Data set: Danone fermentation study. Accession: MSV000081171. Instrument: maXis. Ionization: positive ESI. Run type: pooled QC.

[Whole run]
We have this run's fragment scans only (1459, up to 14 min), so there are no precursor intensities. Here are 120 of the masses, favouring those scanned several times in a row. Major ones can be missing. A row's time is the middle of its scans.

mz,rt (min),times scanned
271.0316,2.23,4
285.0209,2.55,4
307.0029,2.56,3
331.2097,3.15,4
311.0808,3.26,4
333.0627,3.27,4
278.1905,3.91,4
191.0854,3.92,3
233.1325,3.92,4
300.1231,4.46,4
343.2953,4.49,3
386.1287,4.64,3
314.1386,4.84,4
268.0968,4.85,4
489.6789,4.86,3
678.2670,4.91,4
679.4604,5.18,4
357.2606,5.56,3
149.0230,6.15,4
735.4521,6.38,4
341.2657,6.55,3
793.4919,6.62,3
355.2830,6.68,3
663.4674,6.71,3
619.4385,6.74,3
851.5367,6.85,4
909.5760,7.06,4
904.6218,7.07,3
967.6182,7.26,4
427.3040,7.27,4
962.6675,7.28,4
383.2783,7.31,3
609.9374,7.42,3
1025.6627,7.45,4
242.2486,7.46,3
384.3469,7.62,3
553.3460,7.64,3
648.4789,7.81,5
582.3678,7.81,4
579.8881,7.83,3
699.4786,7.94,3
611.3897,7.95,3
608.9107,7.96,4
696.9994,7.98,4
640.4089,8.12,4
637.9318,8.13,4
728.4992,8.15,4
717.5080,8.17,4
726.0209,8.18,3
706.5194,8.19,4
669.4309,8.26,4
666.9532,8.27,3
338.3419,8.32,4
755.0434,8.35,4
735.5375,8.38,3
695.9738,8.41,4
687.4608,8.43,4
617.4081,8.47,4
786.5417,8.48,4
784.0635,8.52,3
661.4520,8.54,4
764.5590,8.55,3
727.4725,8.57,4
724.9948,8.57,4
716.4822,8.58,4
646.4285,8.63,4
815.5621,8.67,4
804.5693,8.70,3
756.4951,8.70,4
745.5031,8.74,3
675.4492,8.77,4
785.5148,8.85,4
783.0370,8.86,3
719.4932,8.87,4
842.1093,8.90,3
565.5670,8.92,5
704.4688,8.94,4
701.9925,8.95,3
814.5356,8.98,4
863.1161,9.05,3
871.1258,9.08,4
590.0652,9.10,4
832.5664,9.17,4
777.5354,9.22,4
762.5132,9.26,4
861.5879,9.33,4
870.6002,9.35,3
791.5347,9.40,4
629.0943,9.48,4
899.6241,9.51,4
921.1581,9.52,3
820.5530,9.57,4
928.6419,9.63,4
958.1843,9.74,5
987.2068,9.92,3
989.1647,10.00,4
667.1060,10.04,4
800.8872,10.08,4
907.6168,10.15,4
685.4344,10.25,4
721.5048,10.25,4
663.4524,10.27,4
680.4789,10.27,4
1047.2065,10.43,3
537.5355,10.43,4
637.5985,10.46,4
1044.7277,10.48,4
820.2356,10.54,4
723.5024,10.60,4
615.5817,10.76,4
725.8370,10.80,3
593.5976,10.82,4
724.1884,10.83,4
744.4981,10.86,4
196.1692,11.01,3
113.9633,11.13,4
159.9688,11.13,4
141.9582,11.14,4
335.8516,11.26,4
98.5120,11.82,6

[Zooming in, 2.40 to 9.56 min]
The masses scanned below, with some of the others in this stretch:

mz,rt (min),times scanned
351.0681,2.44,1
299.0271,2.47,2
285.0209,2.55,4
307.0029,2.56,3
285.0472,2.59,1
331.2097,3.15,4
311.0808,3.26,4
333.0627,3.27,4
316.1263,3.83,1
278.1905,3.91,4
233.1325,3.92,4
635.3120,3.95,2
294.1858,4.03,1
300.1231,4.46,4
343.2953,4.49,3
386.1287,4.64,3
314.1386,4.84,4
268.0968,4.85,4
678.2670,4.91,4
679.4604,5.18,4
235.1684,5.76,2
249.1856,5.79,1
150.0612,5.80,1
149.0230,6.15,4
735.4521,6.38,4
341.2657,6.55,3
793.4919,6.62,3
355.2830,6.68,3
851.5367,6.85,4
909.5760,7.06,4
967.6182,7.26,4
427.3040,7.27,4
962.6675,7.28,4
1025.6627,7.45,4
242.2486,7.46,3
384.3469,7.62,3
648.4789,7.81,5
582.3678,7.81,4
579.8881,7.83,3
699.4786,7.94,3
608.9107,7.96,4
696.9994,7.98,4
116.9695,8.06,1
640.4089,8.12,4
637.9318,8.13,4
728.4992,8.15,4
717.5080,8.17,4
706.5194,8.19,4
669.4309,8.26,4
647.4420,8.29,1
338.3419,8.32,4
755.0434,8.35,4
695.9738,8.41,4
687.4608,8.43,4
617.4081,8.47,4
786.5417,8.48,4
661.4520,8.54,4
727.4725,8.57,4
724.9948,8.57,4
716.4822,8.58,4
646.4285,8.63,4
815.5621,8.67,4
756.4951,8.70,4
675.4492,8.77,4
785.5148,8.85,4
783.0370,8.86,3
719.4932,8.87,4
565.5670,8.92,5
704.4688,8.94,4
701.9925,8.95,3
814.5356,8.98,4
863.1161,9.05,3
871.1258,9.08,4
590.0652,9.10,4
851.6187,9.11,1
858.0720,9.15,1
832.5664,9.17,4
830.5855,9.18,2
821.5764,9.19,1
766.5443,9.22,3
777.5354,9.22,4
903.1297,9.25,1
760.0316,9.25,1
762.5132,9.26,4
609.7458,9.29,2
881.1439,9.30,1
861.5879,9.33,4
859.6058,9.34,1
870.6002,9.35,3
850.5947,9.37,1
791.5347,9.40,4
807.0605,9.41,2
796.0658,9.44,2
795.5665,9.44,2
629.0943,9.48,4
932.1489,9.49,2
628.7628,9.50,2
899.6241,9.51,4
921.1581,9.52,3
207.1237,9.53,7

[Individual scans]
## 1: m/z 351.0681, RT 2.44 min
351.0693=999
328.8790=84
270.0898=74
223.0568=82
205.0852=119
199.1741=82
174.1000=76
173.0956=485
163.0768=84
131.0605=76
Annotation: Small ions: 131.0605 C8H7N2+.

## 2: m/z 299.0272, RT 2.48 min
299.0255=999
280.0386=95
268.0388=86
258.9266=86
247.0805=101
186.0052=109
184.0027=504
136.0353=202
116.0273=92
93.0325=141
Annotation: Tentative composition C10H11N4O3S2+.

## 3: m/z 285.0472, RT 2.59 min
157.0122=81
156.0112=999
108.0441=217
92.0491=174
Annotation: [M+H]+ of C10H12N4O2S2, probably Sulfaethidole, CCc1nnc(NS(=O)(=O)c2ccc(N)cc2)s1. Estimated probability 0.89. Likely class: Benzene and substituted derivatives.
Peaks:
  m/z 156.0112 C6H6NO2S+ (piece *S(=O)(=O)c1ccc(N)cc1)
  m/z 108.0441 C6H6NO+
  m/z 92.0491 C6H6N+ (piece *c1ccc(N)cc1)
Ranked candidates for C10H12N4O2S2 [M+H]+:
  Sulfaethidole, CCc1nnc(NS(=O)(=O)c2ccc(N)cc2)s1, p=89%
  none of these, p=11%

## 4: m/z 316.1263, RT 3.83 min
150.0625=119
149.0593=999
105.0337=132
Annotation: [M+H]+ of C18H18O5, probably Diethylene glycol dibenzoate, O=C(OCCOCCOC(=O)c1ccccc1)c1ccccc1. What was isolated is the M+1 isotope of that ion. Estimated probability 0.71.

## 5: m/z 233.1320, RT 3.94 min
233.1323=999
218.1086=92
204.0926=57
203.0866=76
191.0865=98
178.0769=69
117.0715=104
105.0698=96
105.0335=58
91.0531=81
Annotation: The ion is C18H17+. A better scan would help confirm this.

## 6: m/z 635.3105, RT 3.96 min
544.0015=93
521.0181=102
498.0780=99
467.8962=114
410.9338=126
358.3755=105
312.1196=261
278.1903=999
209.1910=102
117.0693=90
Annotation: Small ions: 117.0693 C9H9+.

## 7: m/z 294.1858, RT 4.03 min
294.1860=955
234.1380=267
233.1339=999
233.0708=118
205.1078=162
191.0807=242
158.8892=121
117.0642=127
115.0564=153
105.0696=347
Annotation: Tentative composition C20H24NO+.

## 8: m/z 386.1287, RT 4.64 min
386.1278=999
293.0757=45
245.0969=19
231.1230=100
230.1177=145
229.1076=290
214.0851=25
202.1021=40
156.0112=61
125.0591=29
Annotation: Likely formula C18H19N5O3S ([M+H]+, ion C18H20N5O3S+). Estimated probability 0.82.
Peaks:
  m/z 386.1278 C18H20N5O3S+ (precursor)
  m/z 231.1230 C12H15N4O+
  m/z 230.1177 C14H16NO2+
  m/z 229.1076 C12H13N4O+
  m/z 214.0851 C13H12NO2+
  m/z 156.0112 C6H6NO2S+
  m/z 125.0591 C7H9O2+
Ranked candidates for C18H19N5O3S [M+H]+:
  Nc1ccc(S(=O)(=O)Nc2nc3ccccc3nc2N2CCOCC2)cc1, p=25%
  none of these, p=75%

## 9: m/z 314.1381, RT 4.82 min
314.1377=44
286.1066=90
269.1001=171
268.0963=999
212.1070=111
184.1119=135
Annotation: [M+H]+ of C18H19NO4, probably Coumarin 314, CCOC(=O)c1cc2cc3c4c(c2oc1=O)CCCN4CCC3. Estimated probability 0.89. Likely class: Coumarins and derivatives.
Peaks:
  m/z 314.1377 C18H20NO4+ (precursor)
  m/z 286.1066 C16H16NO4+ loss of C2H4
  m/z 268.0963 C16H14NO3+ loss of C2H6O
  m/z 212.1070 C14H14NO+
  m/z 184.1119 C13H14N+
Ranked candidates for C18H19NO4 [M+H]+:
  Coumarin 314, CCOC(=O)c1cc2cc3c4c(c2oc1=O)CCCN4CCC3, p=89%
  none of these, p=11%

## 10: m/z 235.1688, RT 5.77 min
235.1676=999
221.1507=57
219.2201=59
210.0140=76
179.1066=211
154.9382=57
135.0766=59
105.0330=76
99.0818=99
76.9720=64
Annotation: Likely formula C15H22O2 ([M+H]+, ion C15H23O2+).

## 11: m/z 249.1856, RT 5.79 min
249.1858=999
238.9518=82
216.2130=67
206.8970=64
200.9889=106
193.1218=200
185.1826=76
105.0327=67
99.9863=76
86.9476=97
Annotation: The ion is C16H25O2+. A better scan would help confirm this.

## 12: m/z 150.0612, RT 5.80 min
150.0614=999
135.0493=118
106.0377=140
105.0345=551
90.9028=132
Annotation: Tentative composition C7H10NaO2+. What was isolated is the M+1 isotope of that ion.

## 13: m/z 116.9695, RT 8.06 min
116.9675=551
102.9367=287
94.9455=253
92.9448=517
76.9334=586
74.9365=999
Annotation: Likely inorganic or metal-containing ion. Estimated probability 0.80.

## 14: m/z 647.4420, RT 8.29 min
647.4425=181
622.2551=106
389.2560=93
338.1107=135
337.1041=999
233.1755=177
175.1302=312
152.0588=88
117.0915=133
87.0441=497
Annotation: Small ions: 117.0915 C6H13O2+, 87.0441 C4H7O2+.

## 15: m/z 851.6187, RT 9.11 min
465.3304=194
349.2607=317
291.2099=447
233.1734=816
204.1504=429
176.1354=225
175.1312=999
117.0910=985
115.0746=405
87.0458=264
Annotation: Small ions: 117.0910 C6H13O2+.

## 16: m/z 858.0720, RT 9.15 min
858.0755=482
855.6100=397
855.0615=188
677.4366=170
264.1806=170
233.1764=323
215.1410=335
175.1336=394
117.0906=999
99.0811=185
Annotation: Small ions: 99.0811 C6H11O+.

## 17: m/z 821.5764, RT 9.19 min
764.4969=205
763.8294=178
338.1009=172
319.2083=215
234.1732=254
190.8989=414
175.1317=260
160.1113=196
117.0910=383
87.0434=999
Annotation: Small ions: 160.1113 C11H14N+, 117.0910 C6H13O2+, 87.0434 C4H7O2+.

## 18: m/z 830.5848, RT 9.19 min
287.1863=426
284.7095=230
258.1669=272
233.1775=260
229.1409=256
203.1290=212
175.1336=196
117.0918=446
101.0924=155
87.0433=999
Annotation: Small ions: 87.0433 C4H7O2+.

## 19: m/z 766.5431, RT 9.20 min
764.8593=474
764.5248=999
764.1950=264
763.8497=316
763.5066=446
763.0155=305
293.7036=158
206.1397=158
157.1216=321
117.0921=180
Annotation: Tentative composition C43H77NO8P+. A better scan would help confirm this.

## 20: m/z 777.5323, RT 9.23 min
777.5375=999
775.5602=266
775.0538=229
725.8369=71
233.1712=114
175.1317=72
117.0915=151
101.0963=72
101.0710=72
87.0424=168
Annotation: Small ions: 117.0915 C6H13O2+, 101.0963 C6H13O+, 101.0710 C4H9N2O+.

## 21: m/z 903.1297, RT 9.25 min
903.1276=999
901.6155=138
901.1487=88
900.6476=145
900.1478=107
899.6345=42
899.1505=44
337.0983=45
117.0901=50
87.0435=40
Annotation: Small ions: 87.0435 C4H7O2+.

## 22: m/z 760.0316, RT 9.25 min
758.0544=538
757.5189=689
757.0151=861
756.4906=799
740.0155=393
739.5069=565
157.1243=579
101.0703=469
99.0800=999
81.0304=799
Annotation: Small ions: 101.0703 C4H9N2O+.

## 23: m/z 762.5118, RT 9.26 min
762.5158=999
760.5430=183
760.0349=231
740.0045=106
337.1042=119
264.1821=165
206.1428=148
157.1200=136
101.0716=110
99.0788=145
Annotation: Small ions: 101.0716 C4H9N2O+.

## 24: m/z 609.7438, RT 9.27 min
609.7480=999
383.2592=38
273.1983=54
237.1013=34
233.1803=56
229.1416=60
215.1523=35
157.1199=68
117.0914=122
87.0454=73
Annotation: Small ions: 117.0914 C6H13O2+.

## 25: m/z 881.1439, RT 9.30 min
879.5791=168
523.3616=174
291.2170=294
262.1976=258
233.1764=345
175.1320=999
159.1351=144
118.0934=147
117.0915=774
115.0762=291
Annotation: Small ions: 117.0915 C6H13O2+.

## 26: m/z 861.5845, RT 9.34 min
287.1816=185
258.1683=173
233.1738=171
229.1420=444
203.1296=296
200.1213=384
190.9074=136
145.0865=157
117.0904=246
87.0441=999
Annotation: Small ions: 145.0865 C7H13O3+, 87.0441 C4H7O2+.

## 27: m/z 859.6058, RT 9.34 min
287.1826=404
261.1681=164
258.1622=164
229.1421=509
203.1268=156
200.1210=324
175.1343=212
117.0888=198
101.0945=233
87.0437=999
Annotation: Tentative composition C52H84NaO8+. Estimated probability 0.55.
Peaks:
  m/z 287.1826 C13H28NaO5+
  m/z 261.1681 C13H25O5+
  m/z 258.1622 C17H22O2+•
  m/z 229.1421 C12H21O4+
  m/z 203.1268 C10H19O4+
  m/z 87.0437 C4H7O2+

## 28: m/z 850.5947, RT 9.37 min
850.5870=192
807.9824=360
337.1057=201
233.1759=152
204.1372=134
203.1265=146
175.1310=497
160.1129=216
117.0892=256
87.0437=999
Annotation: Tentative composition C48H85NO9P+.

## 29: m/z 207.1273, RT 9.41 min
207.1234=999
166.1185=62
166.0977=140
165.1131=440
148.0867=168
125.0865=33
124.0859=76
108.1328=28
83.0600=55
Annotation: Unassigned.

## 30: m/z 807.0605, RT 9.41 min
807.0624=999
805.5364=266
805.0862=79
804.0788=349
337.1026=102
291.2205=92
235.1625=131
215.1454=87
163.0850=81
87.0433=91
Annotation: Small ions: 87.0433 C4H7O2+.

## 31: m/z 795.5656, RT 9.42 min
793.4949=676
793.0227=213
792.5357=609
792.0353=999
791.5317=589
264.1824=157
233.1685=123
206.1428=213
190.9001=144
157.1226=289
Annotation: Small ions: 157.1226 C9H17O2+.

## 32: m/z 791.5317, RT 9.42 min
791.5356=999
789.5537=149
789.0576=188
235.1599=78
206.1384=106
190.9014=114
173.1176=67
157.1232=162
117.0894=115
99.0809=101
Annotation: Small ions: 173.1176 C9H17O3+, 99.0809 C6H11O+.

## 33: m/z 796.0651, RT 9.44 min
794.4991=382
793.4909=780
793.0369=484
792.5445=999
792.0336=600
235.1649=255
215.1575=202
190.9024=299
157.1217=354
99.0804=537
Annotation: Small ions: 99.0804 C6H11O+.

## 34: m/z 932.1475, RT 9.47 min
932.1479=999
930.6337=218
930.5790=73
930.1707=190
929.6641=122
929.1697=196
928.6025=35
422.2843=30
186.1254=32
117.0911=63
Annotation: Small ions: 117.0911 C6H13O2+.

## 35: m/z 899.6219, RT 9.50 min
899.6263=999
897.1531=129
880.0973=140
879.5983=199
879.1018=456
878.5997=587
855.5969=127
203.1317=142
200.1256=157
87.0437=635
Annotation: Small ions: 87.0437 C4H7O2+.

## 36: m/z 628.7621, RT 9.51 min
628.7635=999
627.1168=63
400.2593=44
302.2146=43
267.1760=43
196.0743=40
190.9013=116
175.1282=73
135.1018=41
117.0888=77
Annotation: Likely inorganic or metal-containing ion. A better scan would help confirm this. Estimated probability 0.78.

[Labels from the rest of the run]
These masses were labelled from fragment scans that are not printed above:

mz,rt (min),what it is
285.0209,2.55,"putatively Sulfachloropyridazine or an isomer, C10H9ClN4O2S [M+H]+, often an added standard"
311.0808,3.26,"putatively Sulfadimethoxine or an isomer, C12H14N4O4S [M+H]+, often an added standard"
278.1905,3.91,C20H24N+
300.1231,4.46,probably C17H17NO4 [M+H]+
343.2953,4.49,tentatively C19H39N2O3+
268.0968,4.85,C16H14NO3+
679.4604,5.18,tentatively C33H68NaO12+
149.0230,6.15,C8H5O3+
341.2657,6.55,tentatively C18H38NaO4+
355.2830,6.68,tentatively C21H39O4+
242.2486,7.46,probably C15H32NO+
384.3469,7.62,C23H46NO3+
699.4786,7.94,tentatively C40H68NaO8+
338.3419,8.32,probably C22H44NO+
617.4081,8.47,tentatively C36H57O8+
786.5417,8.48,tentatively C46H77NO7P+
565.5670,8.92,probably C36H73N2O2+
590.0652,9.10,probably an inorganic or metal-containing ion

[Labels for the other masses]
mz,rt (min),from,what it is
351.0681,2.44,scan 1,unassigned
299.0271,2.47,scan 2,tentatively C10H11N4O3S2+
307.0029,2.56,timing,"probably [M+Na]+ of the molecule that gives 285.0209 (putatively Sulfachloropyridazine or an isomer), often an added standard"
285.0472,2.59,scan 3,"likely Sulfaethidole, C10H12N4O2S2 [M+H]+, often an added standard"
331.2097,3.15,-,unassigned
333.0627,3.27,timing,"probably [M+Na]+ of the molecule that gives 311.0808 (putatively Sulfadimethoxine or an isomer), often an added standard"
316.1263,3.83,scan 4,perhaps an isotope peak of C18H19O5+
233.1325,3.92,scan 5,probably C18H17+
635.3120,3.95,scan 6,unassigned
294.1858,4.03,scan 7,tentatively C20H24NO+
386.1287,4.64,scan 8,probably C18H19N5O3S [M+H]+
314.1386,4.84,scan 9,"likely Coumarin 314, C18H19NO4 [M+H]+, usually a lab contaminant"
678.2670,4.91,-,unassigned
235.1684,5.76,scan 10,probably C15H22O2 [M+H]+
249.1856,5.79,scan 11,probably C16H25O2+
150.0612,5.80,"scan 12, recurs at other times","perhaps an isotope peak of C7H10NaO2+ (perhaps background, or a peak's tail)"
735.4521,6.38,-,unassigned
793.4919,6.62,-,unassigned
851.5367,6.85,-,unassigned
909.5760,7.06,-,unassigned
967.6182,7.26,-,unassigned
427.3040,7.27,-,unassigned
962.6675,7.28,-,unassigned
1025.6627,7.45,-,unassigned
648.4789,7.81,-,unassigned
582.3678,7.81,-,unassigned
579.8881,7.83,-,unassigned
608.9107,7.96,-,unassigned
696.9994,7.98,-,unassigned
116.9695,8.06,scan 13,probably an inorganic or metal-containing ion
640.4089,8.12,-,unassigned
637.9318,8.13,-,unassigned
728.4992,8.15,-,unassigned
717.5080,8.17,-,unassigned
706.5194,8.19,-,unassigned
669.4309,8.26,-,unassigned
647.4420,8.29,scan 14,unassigned
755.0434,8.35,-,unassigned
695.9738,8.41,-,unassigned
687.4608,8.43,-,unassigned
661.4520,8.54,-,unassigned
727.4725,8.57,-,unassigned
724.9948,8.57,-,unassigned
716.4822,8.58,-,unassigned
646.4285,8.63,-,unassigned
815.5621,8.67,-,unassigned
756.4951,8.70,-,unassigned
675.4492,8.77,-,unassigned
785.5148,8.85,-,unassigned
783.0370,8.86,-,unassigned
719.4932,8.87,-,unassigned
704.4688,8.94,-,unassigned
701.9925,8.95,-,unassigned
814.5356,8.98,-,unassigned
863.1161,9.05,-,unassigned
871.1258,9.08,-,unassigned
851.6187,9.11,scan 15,unassigned
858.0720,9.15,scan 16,unassigned
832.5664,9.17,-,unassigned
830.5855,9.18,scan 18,unassigned
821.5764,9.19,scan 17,unassigned
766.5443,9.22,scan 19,tentatively C43H77NO8P+
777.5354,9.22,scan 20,unassigned
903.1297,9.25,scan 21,unassigned
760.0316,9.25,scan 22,unassigned
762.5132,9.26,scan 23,unassigned
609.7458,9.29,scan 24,unassigned
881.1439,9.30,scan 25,unassigned
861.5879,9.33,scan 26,unassigned
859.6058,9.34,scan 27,tentatively C52H84NaO8+
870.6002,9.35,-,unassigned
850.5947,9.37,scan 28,tentatively C48H85NO9P+
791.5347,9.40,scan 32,unassigned
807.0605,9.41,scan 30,unassigned
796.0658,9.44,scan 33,unassigned
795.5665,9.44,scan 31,unassigned
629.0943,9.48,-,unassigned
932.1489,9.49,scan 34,unassigned
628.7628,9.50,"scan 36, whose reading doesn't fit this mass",unassigned
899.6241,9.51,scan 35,unassigned
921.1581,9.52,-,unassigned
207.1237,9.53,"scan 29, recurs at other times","unassigned (perhaps background, or a peak's tail)"

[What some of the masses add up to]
- At 2.55 min, 2 masses probably come from one molecule, putatively Sulfachloropyridazine or an isomer (C10H9ClN4O2S), often an added standard: 285.0209 [M+H]+ and 307.0029 [M+Na]+.
- At 3.26 min, 2 masses probably come from one molecule, putatively Sulfadimethoxine or an isomer (C12H14N4O4S), often an added standard: 311.0808 [M+H]+ and 333.0627 [M+Na]+.